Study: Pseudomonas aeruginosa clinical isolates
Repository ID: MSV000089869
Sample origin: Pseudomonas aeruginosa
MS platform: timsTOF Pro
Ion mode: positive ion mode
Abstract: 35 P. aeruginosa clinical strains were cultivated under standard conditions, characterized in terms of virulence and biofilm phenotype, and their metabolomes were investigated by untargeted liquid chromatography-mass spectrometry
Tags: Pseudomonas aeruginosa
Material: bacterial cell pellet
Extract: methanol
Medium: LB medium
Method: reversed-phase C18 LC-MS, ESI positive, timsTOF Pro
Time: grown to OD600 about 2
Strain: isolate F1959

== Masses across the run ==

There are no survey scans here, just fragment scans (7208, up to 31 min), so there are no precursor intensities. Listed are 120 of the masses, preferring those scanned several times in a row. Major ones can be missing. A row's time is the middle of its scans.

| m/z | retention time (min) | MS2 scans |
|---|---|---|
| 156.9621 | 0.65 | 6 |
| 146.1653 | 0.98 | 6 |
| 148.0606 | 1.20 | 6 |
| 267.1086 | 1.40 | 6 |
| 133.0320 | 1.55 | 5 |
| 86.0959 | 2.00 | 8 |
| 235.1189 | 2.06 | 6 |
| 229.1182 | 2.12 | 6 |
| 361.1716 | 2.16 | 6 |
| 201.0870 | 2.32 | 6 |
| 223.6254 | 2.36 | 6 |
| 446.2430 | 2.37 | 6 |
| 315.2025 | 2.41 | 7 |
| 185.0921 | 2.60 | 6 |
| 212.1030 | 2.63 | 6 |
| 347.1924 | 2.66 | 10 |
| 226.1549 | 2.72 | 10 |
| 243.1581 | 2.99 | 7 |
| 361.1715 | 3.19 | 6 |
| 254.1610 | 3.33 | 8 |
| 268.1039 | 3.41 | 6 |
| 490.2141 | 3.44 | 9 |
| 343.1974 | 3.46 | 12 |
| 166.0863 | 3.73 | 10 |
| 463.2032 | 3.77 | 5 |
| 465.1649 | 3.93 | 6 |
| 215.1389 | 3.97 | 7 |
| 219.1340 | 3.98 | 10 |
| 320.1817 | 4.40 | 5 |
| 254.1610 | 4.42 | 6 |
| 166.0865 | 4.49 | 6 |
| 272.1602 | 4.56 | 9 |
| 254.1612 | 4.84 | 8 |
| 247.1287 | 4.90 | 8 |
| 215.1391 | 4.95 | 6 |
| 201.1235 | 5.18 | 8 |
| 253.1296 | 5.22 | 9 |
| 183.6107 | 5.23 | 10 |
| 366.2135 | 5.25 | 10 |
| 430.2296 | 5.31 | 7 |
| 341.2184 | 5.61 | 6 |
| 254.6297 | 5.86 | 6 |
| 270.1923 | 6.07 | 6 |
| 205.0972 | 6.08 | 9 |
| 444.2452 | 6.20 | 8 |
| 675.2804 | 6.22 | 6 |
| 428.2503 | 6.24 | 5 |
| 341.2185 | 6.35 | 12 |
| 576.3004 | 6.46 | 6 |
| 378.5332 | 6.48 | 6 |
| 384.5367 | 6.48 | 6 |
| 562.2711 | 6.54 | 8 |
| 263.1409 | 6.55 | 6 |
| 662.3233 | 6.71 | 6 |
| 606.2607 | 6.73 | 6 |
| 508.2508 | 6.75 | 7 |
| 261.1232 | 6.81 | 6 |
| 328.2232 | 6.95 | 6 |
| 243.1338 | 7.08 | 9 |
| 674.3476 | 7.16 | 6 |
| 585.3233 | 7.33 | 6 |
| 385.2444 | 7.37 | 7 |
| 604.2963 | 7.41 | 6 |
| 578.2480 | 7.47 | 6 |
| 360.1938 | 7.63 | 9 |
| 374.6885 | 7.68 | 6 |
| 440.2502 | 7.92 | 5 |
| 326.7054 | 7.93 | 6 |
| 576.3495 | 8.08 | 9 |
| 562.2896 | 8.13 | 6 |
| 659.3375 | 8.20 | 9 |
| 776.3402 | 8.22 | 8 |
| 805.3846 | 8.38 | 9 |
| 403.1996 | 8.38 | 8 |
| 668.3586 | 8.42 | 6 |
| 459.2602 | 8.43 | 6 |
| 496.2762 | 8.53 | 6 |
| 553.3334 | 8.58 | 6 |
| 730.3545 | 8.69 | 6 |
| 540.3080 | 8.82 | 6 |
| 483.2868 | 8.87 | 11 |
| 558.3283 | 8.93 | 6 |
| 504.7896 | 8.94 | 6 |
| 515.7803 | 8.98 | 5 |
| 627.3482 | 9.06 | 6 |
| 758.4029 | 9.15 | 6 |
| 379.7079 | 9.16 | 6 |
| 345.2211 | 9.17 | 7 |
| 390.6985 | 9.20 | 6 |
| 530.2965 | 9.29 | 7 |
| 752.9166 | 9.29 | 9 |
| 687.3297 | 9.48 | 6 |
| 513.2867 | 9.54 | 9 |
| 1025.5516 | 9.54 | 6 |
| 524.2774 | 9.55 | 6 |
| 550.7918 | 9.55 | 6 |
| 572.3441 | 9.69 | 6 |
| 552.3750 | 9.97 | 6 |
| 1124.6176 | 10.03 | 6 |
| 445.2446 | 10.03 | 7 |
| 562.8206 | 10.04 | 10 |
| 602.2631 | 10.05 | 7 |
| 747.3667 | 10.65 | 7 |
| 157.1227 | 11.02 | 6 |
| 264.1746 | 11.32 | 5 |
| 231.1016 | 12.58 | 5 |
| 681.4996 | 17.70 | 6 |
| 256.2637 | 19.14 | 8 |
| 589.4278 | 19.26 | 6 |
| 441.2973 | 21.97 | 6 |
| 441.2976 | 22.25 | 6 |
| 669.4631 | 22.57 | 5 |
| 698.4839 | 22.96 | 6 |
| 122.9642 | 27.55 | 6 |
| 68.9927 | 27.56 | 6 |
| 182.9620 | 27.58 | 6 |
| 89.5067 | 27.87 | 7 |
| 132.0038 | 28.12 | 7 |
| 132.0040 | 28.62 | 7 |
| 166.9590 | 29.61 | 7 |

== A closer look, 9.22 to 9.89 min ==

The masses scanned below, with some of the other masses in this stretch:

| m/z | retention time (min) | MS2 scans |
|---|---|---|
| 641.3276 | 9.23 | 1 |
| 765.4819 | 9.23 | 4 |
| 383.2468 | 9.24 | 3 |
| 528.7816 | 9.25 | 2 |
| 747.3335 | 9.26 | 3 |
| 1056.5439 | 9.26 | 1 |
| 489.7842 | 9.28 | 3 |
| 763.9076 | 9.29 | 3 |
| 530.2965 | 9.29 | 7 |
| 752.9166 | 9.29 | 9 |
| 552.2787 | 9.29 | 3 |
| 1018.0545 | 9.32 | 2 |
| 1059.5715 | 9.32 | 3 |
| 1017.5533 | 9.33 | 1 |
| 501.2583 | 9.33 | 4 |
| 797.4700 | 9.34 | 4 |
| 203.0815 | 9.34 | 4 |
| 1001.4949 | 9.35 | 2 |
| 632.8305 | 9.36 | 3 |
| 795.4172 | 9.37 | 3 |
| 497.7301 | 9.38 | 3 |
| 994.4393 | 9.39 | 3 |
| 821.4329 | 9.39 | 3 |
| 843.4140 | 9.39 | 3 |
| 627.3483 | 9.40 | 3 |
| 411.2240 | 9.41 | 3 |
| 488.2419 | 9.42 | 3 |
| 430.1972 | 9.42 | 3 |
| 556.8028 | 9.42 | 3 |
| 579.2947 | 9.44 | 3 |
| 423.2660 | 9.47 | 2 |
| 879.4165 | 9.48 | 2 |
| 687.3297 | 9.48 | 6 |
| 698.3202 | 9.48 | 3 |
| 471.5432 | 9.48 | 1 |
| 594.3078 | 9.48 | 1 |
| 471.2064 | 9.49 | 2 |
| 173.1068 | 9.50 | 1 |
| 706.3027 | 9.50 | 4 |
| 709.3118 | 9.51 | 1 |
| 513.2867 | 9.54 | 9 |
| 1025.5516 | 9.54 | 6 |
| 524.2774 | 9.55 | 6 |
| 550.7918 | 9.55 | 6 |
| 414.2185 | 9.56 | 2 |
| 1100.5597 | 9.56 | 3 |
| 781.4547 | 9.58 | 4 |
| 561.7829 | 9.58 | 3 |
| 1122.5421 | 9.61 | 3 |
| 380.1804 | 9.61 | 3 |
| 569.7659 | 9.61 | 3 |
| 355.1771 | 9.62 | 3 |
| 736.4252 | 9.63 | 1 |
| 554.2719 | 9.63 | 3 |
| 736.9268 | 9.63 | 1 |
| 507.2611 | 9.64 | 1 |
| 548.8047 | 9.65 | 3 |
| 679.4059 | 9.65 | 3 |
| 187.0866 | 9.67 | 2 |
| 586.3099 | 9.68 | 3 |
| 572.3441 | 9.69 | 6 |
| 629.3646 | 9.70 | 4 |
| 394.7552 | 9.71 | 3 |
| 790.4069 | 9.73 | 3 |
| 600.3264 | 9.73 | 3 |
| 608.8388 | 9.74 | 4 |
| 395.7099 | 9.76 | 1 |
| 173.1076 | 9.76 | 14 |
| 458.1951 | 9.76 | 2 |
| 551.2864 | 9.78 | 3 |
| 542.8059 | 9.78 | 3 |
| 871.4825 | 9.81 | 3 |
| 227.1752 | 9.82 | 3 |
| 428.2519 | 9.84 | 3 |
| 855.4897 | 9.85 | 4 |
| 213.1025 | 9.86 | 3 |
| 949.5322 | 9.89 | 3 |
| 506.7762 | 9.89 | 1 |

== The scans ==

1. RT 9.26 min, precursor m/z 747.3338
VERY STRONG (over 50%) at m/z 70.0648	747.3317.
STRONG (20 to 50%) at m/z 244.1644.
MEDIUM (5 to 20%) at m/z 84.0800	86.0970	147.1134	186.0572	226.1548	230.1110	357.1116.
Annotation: Formula only (level 4): C38H45F2N8O4P, [M+H]+.
Peaks:
  70.0648 = C4H8N+
  84.0800 = C5H10N+
  86.0970 = C5H12N+
  747.3317 = C38H46F2N8O4P+ (precursor)

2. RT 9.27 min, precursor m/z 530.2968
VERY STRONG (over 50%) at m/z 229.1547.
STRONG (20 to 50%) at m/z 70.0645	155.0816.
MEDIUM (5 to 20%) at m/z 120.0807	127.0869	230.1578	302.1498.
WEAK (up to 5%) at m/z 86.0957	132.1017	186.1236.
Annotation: Ion C27H40N5O6+, likely [M+H]+ of C27H39N5O6; structure open. Likely class: Polypeptides.
Ranked candidates for C27H39N5O6 [M+H]+:
  CCC(C)C(NC(=O)C1CCCN1C(=O)C(Cc1ccccc1)NC(=O)C1CCCN1C(=O)CN)C(=O)O, p=49%
  CC(C)CC(NC(=O)C1CCCN1C(=O)C(Cc1ccccc1)NC(=O)C1CCCN1C(=O)CN)C(=O)O, p=21%
  not listed, p=30%
Peaks:
  70.0645 = C4H8N+
  120.0807 = C8H10N+
  127.0869 = C6H11N2O+
  155.0816 = C7H11N2O2+
  229.1547 = C11H21N2O3+
  302.1498 = C16H20N3O3+

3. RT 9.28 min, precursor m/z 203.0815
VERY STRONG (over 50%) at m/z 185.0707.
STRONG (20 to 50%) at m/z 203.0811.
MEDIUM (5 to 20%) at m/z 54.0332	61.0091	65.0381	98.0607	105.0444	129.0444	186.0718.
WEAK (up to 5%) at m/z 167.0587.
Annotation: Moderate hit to Vasicinone, O=c1c2ccccc2nc2n1CCC2O; C11H10N2O2 as [M+H]+. The formula is firmer than the structure.
Peaks:
  105.0444 = C6H5N2+ loss of C5H6O2
  129.0444 = C8H5N2+ loss of C3H6O2
  185.0707 = C11H9N2O+ loss of H2O
  203.0811 = C11H11N2O2+ (precursor)

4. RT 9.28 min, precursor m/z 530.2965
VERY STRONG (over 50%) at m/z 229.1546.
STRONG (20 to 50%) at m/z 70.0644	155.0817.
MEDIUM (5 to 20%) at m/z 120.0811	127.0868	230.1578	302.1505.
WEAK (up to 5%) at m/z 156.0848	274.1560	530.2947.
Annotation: Ion C27H40N5O6+, likely [M+H]+ of C27H39N5O6; structure open. Likely class: Polypeptides.
Ranked candidates for C27H39N5O6 [M+H]+:
  CCC(C)C(NC(=O)C1CCCN1C(=O)C(Cc1ccccc1)NC(=O)C1CCCN1C(=O)CN)C(=O)O, p=49%
  CC(C)CC(NC(=O)C1CCCN1C(=O)C(Cc1ccccc1)NC(=O)C1CCCN1C(=O)CN)C(=O)O, p=21%
  not listed, p=30%
Peaks:
  70.0644 = C4H8N+
  120.0811 = C8H10N+
  127.0868 = C6H11N2O+
  155.0817 = C7H11N2O2+
  229.1546 = C11H21N2O3+
  302.1505 = C16H20N3O3+
  530.2947 = C27H40N5O6+ (precursor)

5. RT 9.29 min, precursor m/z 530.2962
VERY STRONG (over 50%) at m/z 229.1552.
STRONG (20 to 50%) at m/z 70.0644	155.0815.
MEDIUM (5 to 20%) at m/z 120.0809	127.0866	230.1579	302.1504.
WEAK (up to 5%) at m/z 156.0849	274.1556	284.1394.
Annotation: Ion C27H40N5O6+, likely [M+H]+ of C27H39N5O6; structure open. Likely class: Polypeptides.
Ranked candidates for C27H39N5O6 [M+H]+:
  CCC(C)C(NC(=O)C1CCCN1C(=O)C(Cc1ccccc1)NC(=O)C1CCCN1C(=O)CN)C(=O)O, p=49%
  CC(C)CC(NC(=O)C1CCCN1C(=O)C(Cc1ccccc1)NC(=O)C1CCCN1C(=O)CN)C(=O)O, p=21%
  not listed, p=30%
Peaks:
  70.0644 = C4H8N+
  120.0809 = C8H10N+
  127.0866 = C6H11N2O+
  155.0815 = C7H11N2O2+
  229.1552 = C11H21N2O3+
  302.1504 = C16H20N3O3+

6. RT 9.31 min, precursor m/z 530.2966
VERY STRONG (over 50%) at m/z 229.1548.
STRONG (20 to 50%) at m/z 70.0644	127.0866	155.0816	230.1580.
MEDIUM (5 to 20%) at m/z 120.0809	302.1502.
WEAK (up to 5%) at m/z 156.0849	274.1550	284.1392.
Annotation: Ion C27H40N5O6+, likely [M+H]+ of C27H39N5O6; structure open. Likely class: Polypeptides.
Ranked candidates for C27H39N5O6 [M+H]+:
  CCC(C)C(NC(=O)C1CCCN1C(=O)C(Cc1ccccc1)NC(=O)C1CCCN1C(=O)CN)C(=O)O, p=49%
  CC(C)CC(NC(=O)C1CCCN1C(=O)C(Cc1ccccc1)NC(=O)C1CCCN1C(=O)CN)C(=O)O, p=21%
  not listed, p=30%
Peaks:
  70.0644 = C4H8N+
  120.0809 = C8H10N+
  127.0866 = C6H11N2O+
  155.0816 = C7H11N2O2+
  229.1548 = C11H21N2O3+
  274.1550 = C15H20N3O2+
  302.1502 = C16H20N3O3+

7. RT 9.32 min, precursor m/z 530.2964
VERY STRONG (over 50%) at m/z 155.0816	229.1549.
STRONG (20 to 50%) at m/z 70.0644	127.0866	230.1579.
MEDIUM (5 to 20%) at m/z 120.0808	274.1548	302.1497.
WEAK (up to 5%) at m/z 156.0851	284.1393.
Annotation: Ion C27H40N5O6+, likely [M+H]+ of C27H39N5O6; structure open. Likely class: Polypeptides.
Ranked candidates for C27H39N5O6 [M+H]+:
  CCC(C)C(NC(=O)C1CCCN1C(=O)C(Cc1ccccc1)NC(=O)C1CCCN1C(=O)CN)C(=O)O, p=49%
  CC(C)CC(NC(=O)C1CCCN1C(=O)C(Cc1ccccc1)NC(=O)C1CCCN1C(=O)CN)C(=O)O, p=21%
  not listed, p=30%
Peaks:
  70.0644 = C4H8N+
  120.0808 = C8H10N+
  127.0866 = C6H11N2O+
  155.0816 = C7H11N2O2+
  229.1549 = C11H21N2O3+
  274.1548 = C15H20N3O2+
  284.1393 = C16H18N3O2+
  302.1497 = C16H20N3O3+

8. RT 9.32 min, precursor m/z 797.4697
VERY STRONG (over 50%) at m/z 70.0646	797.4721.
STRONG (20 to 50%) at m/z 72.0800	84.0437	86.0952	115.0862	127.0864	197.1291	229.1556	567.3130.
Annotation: Small ions: 115.0862 C5H11N2O+, 84.0437 C4H6NO+, 70.0646 C4H8N+.

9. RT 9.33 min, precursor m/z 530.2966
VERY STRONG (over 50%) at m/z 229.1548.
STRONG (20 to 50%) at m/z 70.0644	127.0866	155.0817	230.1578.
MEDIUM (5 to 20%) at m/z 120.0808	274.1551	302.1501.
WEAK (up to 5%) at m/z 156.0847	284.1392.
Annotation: Ion C27H40N5O6+, likely [M+H]+ of C27H39N5O6; structure open. Likely class: Polypeptides.
Ranked candidates for C27H39N5O6 [M+H]+:
  CCC(C)C(NC(=O)C1CCCN1C(=O)C(Cc1ccccc1)NC(=O)C1CCCN1C(=O)CN)C(=O)O, p=49%
  CC(C)CC(NC(=O)C1CCCN1C(=O)C(Cc1ccccc1)NC(=O)C1CCCN1C(=O)CN)C(=O)O, p=21%
  not listed, p=30%
Peaks:
  70.0644 = C4H8N+
  120.0808 = C8H10N+
  127.0866 = C6H11N2O+
  155.0817 = C7H11N2O2+
  229.1548 = C11H21N2O3+
  274.1551 = C15H20N3O2+
  284.1392 = C16H18N3O2+
  302.1501 = C16H20N3O3+

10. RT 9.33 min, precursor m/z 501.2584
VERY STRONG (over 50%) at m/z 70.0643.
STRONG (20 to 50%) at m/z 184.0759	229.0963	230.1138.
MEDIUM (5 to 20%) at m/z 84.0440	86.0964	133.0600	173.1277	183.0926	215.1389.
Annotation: Small ions: 86.0964 C5H12N+, 84.0440 C4H6NO+.

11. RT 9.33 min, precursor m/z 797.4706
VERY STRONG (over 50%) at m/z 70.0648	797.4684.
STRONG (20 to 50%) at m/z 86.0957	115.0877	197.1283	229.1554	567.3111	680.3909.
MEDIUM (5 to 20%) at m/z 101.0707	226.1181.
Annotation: Small ions: 101.0707 C4H9N2O+, 86.0957 C5H12N+, 70.0648 C4H8N+.

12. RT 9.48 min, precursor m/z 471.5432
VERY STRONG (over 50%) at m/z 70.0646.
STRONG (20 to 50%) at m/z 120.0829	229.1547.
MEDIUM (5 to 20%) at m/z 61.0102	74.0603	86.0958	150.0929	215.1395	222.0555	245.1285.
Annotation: Small ions: 86.0958 C5H12N+, 74.0603 C3H8NO+, 70.0646 C4H8N+.

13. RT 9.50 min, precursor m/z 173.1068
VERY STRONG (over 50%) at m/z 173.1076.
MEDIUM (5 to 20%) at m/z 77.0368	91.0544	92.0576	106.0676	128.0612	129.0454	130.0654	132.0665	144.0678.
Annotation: Composition C11H13N2+; not identified further.
Peaks:
  91.0544 = C7H7+ loss of C4H6N2
  128.0612 = C10H8+•
  129.0454 = C8H5N2+ loss of C3H8
  130.0654 = C9H8N+ loss of C2H5N
  144.0678 = C9H8N2+•
  173.1076 = C11H13N2+ (precursor)

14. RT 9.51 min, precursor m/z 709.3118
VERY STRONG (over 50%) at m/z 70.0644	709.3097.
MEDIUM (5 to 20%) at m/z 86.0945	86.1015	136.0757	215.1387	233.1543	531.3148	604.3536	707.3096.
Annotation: Small ions: 70.0644 C4H8N+.

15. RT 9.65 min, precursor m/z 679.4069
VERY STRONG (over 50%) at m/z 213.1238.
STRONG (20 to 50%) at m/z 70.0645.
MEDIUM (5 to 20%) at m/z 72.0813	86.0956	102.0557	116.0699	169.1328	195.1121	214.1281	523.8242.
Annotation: Small ions: 116.0699 C5H10NO2+, 102.0557 C4H8NO2+, 72.0813 C4H10N+, 70.0645 C4H8N+.

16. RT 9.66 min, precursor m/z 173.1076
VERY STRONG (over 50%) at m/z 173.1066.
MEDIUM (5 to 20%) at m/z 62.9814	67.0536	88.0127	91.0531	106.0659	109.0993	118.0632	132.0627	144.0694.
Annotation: Tentative composition C11H13N2+.

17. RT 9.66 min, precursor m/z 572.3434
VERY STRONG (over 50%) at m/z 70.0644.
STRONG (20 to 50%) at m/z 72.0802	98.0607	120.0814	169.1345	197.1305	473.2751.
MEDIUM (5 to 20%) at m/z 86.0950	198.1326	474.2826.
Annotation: [M+H]+ of C30H45N5O6; a weak lead is CC(C)CC(NC(=O)C(Cc1ccccc1)NC(=O)C1CCCN1C(=O)C1CCCN1C(=O)C(N)C(C)C)C(=O)O or something close to it. Likely class: Polypeptides.
Peaks:
  70.0644 = C4H8N+
  72.0802 = C4H10N+
  98.0607 = C5H8NO+
  120.0814 = C8H10N+
  169.1345 = C9H17N2O+
  473.2751 = C25H37N4O5+ loss of C5H9NO
  474.2826 = C25H38N4O5+•

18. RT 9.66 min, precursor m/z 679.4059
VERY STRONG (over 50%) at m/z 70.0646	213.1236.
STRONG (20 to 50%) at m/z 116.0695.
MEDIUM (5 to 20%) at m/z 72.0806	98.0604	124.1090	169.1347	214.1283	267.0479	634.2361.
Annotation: Small ions: 98.0604 C5H8NO+, 72.0806 C4H10N+, 70.0646 C4H8N+.

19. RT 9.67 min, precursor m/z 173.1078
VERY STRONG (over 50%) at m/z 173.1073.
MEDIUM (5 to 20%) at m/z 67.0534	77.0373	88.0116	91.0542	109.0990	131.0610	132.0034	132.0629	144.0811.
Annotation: Tentative composition C11H13N2+.

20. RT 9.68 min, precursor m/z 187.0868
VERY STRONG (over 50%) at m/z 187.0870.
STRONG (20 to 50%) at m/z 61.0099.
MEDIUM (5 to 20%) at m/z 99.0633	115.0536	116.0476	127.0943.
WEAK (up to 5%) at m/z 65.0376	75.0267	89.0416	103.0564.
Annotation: Tentative composition C11H11N2O+. A better scan would help confirm this.

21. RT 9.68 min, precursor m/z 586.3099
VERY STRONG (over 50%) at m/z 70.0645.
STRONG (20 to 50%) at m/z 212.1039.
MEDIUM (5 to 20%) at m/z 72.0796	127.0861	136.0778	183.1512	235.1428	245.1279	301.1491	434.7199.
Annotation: Small ions: 70.0645 C4H8N+.

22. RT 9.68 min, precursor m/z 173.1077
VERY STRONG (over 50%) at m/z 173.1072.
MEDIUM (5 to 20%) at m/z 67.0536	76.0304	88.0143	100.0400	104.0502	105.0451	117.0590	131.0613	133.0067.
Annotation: Tentative composition C11H13N2+.

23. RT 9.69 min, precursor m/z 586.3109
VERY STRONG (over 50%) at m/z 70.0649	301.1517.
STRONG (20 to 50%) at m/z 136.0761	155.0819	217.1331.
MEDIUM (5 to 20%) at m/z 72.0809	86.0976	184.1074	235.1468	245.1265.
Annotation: Small ions: 155.0819 C7H11N2O2+, 136.0761 C8H10NO+, 72.0809 C4H10N+, 70.0649 C4H8N+.

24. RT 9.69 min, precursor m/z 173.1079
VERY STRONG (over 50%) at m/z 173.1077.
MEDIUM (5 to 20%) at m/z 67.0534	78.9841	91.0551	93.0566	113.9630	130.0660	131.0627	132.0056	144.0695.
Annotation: Tentative composition C11H13N2+.

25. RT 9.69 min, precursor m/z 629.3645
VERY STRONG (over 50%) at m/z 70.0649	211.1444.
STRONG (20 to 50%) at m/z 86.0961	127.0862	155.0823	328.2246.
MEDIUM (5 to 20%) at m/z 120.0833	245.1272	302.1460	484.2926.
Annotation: Ion C32H49N6O7+, likely [M+H]+ of C32H48N6O7; structure open.
Ranked candidates for C32H48N6O7 [M+H]+:
  CCC(C)C(NC(=O)C1CCCN1C(=O)C(Cc1ccccc1)NC(=O)C1CCCN1C(=O)CN)C(=O)NC(C(=O)O)C(C)C, p=29%
  not listed, p=71%
Peaks:
  70.0649 = C4H8N+
  86.0961 = C5H12N+
  127.0862 = C6H11N2O+
  155.0823 = C7H11N2O2+
  211.1444 = C11H19N2O2+
  302.1460 = C11H20N5O5+
  484.2926 = C26H38N5O4+

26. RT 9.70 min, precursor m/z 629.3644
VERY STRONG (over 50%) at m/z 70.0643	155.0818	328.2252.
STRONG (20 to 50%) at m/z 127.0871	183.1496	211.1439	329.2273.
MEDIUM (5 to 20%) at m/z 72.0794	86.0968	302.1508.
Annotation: Ion C32H49N6O7+, likely [M+H]+ of C32H48N6O7; structure open.
Ranked candidates for C32H48N6O7 [M+H]+:
  CCC(C)C(NC(=O)C1CCCN1C(=O)C(Cc1ccccc1)NC(=O)C1CCCN1C(=O)CN)C(=O)NC(C(=O)O)C(C)C, p=44%
  CC(C)CC(NC(=O)C1CCCN1C(=O)C(Cc1ccccc1)NC(=O)C1CCCN1C(=O)CN)C(=O)NC(C(=O)O)C(C)C (in silico), p=7%
  not listed, p=49%
Peaks:
  70.0643 = C4H8N+
  86.0968 = C5H12N+
  127.0871 = C6H11N2O+
  155.0818 = C7H11N2O2+
  183.1496 = C10H19N2O+
  211.1439 = C11H19N2O2+
  302.1508 = C16H20N3O3+

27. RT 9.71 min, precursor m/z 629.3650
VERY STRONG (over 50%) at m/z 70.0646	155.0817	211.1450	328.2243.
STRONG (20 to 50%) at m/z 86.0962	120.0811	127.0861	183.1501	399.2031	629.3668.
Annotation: Ion C32H49N6O7+, likely [M+H]+ of C32H48N6O7; structure open. Likely class: Polypeptides.
Ranked candidates for C32H48N6O7 [M+H]+:
  CCC(C)C(NC(=O)C1CCCN1C(=O)C(Cc1ccccc1)NC(=O)C1CCCN1C(=O)CN)C(=O)NC(C(=O)O)C(C)C, p=44%
  CC(C)CC(NC(=O)C1CCCN1C(=O)C(Cc1ccccc1)NC(=O)C1CCCN1C(=O)CN)C(=O)NC(C(=O)O)C(C)C (in silico), p=7%
  not listed, p=49%
Peaks:
  70.0646 = C4H8N+
  86.0962 = C5H12N+
  120.0811 = C8H10N+
  127.0861 = C6H11N2O+
  155.0817 = C7H11N2O2+
  183.1501 = C10H19N2O+
  211.1450 = C11H19N2O2+
  328.2243 = C16H30N3O4+
  399.2031 = C21H27N4O4+
  629.3668 = C32H49N6O7+ (precursor)

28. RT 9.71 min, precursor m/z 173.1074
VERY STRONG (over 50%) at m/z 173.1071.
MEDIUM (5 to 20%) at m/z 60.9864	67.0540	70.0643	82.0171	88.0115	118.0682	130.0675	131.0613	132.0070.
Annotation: Tentative composition C11H13N2+.

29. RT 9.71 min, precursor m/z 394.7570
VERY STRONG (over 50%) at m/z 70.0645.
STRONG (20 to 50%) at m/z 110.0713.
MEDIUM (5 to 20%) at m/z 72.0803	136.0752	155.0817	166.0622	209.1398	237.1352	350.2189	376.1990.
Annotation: Small ions: 155.0817 C7H11N2O2+, 110.0713 C5H8N3+, 72.0803 C4H10N+, 70.0645 C4H8N+.

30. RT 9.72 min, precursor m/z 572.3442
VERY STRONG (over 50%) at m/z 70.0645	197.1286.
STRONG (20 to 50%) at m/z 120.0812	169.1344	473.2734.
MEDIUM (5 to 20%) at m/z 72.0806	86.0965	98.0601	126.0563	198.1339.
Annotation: [M+H]+ of C30H45N5O6; a weak lead is CC(C)CC(NC(=O)C(Cc1ccccc1)NC(=O)C1CCCN1C(=O)C1CCCN1C(=O)C(N)C(C)C)C(=O)O or something close to it. Likely class: Polypeptides.
Peaks:
  70.0645 = C4H8N+
  72.0806 = C4H10N+
  86.0965 = C5H12N+
  98.0601 = C5H8NO+
  120.0812 = C8H10N+
  169.1344 = C9H17N2O+
  197.1286 = C10H17N2O2+

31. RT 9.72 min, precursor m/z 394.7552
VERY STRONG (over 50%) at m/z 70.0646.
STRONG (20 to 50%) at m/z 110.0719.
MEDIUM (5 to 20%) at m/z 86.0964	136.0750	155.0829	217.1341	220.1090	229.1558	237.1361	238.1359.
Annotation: Small ions: 86.0964 C5H12N+, 70.0646 C4H8N+.

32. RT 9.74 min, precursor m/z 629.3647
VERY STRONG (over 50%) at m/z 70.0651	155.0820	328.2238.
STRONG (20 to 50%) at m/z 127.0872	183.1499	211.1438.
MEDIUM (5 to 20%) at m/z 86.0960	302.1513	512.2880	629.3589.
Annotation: Ion C32H49N6O7+, likely [M+H]+ of C32H48N6O7; structure open. Likely class: Polypeptides.
Ranked candidates for C32H48N6O7 [M+H]+:
  CCC(C)C(NC(=O)C1CCCN1C(=O)C(Cc1ccccc1)NC(=O)C1CCCN1C(=O)CN)C(=O)NC(C(=O)O)C(C)C, p=44%
  CC(C)CC(NC(=O)C1CCCN1C(=O)C(Cc1ccccc1)NC(=O)C1CCCN1C(=O)CN)C(=O)NC(C(=O)O)C(C)C (in silico), p=7%
  not listed, p=49%
Peaks:
  70.0651 = C4H8N+
  86.0960 = C5H12N+
  127.0872 = C6H11N2O+
  155.0820 = C7H11N2O2+
  183.1499 = C10H19N2O+
  211.1438 = C11H19N2O2+
  328.2238 = C16H30N3O4+
  512.2880 = C27H38N5O5+
  629.3589 = C32H49N6O7+ (precursor)

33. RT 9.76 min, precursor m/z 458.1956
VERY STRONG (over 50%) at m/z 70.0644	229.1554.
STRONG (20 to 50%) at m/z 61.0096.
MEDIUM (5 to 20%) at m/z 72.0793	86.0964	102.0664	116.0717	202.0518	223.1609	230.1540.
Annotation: Ion C20H32N3O7S+, likely [M+H]+ of C20H31N3O7S; structure open. Likely class: Carboxylic acids and derivatives.
Peaks:
  70.0644 = C4H8N+
  86.0964 = C5H12N+
  102.0664 = C3H8N3O+
  116.0717 = C5H10NO2+
  229.1554 = C11H21N2O3+
  230.1540 = C15H20NO+

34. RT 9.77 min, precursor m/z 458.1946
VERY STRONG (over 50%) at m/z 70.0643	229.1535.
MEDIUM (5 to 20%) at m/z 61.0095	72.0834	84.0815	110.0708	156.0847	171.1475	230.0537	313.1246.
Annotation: Small ions: 110.0708 C5H8N3+, 84.0815 C5H10N+.

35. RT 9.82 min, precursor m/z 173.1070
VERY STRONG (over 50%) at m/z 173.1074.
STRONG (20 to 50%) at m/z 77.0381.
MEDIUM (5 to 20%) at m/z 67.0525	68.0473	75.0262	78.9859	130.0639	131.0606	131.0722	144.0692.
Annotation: Composition C11H13N2+; not identified further.
Peaks:
  77.0381 = C6H5+ loss of C5H8N2
  131.0606 = C8H7N2+ loss of C3H6
  131.0722 = C9H9N+•
  144.0692 = C9H8N2+•
  173.1074 = C11H13N2+ (precursor)

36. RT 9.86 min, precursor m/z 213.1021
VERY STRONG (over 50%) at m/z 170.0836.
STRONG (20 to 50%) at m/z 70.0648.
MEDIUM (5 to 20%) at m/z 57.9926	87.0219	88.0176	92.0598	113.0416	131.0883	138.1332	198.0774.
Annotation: Ion C13H13N2O+, likely [M+H]+ of C13H12N2O; structure open.
Ranked candidates for C13H12N2O [M+H]+:
  Harmine, COc1ccc2c(c1)[nH]c1c(C)nccc12, p=34%
  6-Methoxyharman, COc1ccc2[nH]c3c(C)nccc3c2c1, p=12%
  7-methoxy-1-methyl-2H-pyrido[3,4-b]indole, COc1ccc2c3cc[nH]c(C)c-3nc2c1, p=6%
  not listed, p=48%
Peaks:
  70.0648 = C4H8N+
  170.0836 = C11H10N2+•

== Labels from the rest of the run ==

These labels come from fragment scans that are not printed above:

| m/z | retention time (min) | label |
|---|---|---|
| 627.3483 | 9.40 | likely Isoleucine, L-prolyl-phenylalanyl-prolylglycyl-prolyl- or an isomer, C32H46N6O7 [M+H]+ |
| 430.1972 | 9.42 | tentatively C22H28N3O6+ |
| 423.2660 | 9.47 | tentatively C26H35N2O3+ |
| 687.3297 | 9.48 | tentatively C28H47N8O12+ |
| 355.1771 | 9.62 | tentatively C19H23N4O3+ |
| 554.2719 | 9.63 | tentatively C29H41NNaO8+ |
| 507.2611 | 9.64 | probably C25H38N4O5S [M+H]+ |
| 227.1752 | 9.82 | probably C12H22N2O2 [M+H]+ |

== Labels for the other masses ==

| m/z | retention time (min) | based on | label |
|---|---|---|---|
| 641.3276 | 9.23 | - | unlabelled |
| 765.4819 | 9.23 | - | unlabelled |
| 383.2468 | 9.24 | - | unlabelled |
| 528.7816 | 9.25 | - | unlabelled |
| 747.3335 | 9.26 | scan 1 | probably C38H45F2N8O4P [M+H]+ |
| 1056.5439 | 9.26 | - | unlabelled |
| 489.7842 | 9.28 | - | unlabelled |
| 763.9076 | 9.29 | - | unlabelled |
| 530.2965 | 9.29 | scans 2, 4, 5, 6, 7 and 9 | probably C27H39N5O6 [M+H]+ |
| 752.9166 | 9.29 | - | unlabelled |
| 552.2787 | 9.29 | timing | probably [M+Na]+ of the molecule that gives 530.2965 (C27H39N5O6) |
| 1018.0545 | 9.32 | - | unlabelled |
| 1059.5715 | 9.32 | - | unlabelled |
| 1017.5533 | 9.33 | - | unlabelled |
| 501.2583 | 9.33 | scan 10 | unlabelled |
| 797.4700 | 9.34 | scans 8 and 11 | unlabelled |
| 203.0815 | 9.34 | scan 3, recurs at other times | tentatively Vasicinone or an isomer, C11H10N2O2 [M+H]+ (perhaps background, or a peak's tail) |
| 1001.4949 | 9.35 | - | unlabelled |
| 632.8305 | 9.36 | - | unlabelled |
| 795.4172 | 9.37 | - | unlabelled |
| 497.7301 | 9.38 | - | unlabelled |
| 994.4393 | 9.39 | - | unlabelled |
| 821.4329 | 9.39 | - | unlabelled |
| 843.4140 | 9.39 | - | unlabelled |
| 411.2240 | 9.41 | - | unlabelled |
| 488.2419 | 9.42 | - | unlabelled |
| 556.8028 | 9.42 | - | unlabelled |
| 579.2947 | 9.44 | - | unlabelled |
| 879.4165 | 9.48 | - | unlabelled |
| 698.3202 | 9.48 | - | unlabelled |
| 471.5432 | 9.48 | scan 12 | unlabelled |
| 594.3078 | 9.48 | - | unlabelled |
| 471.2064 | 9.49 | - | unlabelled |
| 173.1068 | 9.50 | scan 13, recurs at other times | C11H13N2+ (perhaps background, or a peak's tail) |
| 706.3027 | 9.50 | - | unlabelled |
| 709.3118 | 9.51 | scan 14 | unlabelled |
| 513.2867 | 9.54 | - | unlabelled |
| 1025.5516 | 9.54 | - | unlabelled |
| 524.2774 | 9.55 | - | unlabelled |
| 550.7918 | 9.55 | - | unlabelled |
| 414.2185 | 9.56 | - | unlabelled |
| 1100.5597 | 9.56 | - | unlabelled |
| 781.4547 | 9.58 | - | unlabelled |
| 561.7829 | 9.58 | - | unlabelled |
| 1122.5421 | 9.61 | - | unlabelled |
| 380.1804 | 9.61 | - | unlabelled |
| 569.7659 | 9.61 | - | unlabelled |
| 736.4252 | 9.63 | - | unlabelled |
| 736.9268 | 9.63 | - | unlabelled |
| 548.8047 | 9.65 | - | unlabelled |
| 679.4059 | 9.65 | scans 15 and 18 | unlabelled |
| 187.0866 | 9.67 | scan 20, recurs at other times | tentatively C11H11N2O+ (perhaps background, or a peak's tail) |
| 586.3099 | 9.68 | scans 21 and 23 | unlabelled |
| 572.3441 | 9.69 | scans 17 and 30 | tentatively CC(C)CC(NC(=O)C(Cc1ccccc1)NC(=O)C1CCCN1C(=O)C1CCCN1C(=O)C(N)C(C)C)C(=O)O or an isomer, C30H45N5O6 [M+H]+ |
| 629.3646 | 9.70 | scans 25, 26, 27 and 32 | probably C32H48N6O7 [M+H]+ |
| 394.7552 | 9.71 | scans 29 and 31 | unlabelled |
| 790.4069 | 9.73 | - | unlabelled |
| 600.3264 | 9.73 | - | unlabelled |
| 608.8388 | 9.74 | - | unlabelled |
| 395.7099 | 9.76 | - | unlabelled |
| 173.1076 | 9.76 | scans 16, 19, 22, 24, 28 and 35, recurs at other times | tentatively C11H13N2+ (perhaps background, or a peak's tail) |
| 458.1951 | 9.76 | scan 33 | probably C20H31N3O7S [M+H]+ |
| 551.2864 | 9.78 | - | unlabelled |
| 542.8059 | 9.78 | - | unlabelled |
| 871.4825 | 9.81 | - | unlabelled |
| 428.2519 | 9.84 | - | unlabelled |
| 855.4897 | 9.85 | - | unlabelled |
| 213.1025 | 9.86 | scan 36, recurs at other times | probably C13H12N2O [M+H]+ (perhaps background, or a peak's tail) |
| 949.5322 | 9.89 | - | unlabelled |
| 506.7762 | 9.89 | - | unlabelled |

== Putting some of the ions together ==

- At 9.29 min, 2 masses probably come from one molecule, C27H39N5O6: 530.2965 [M+H]+ and 552.2787 [M+Na]+.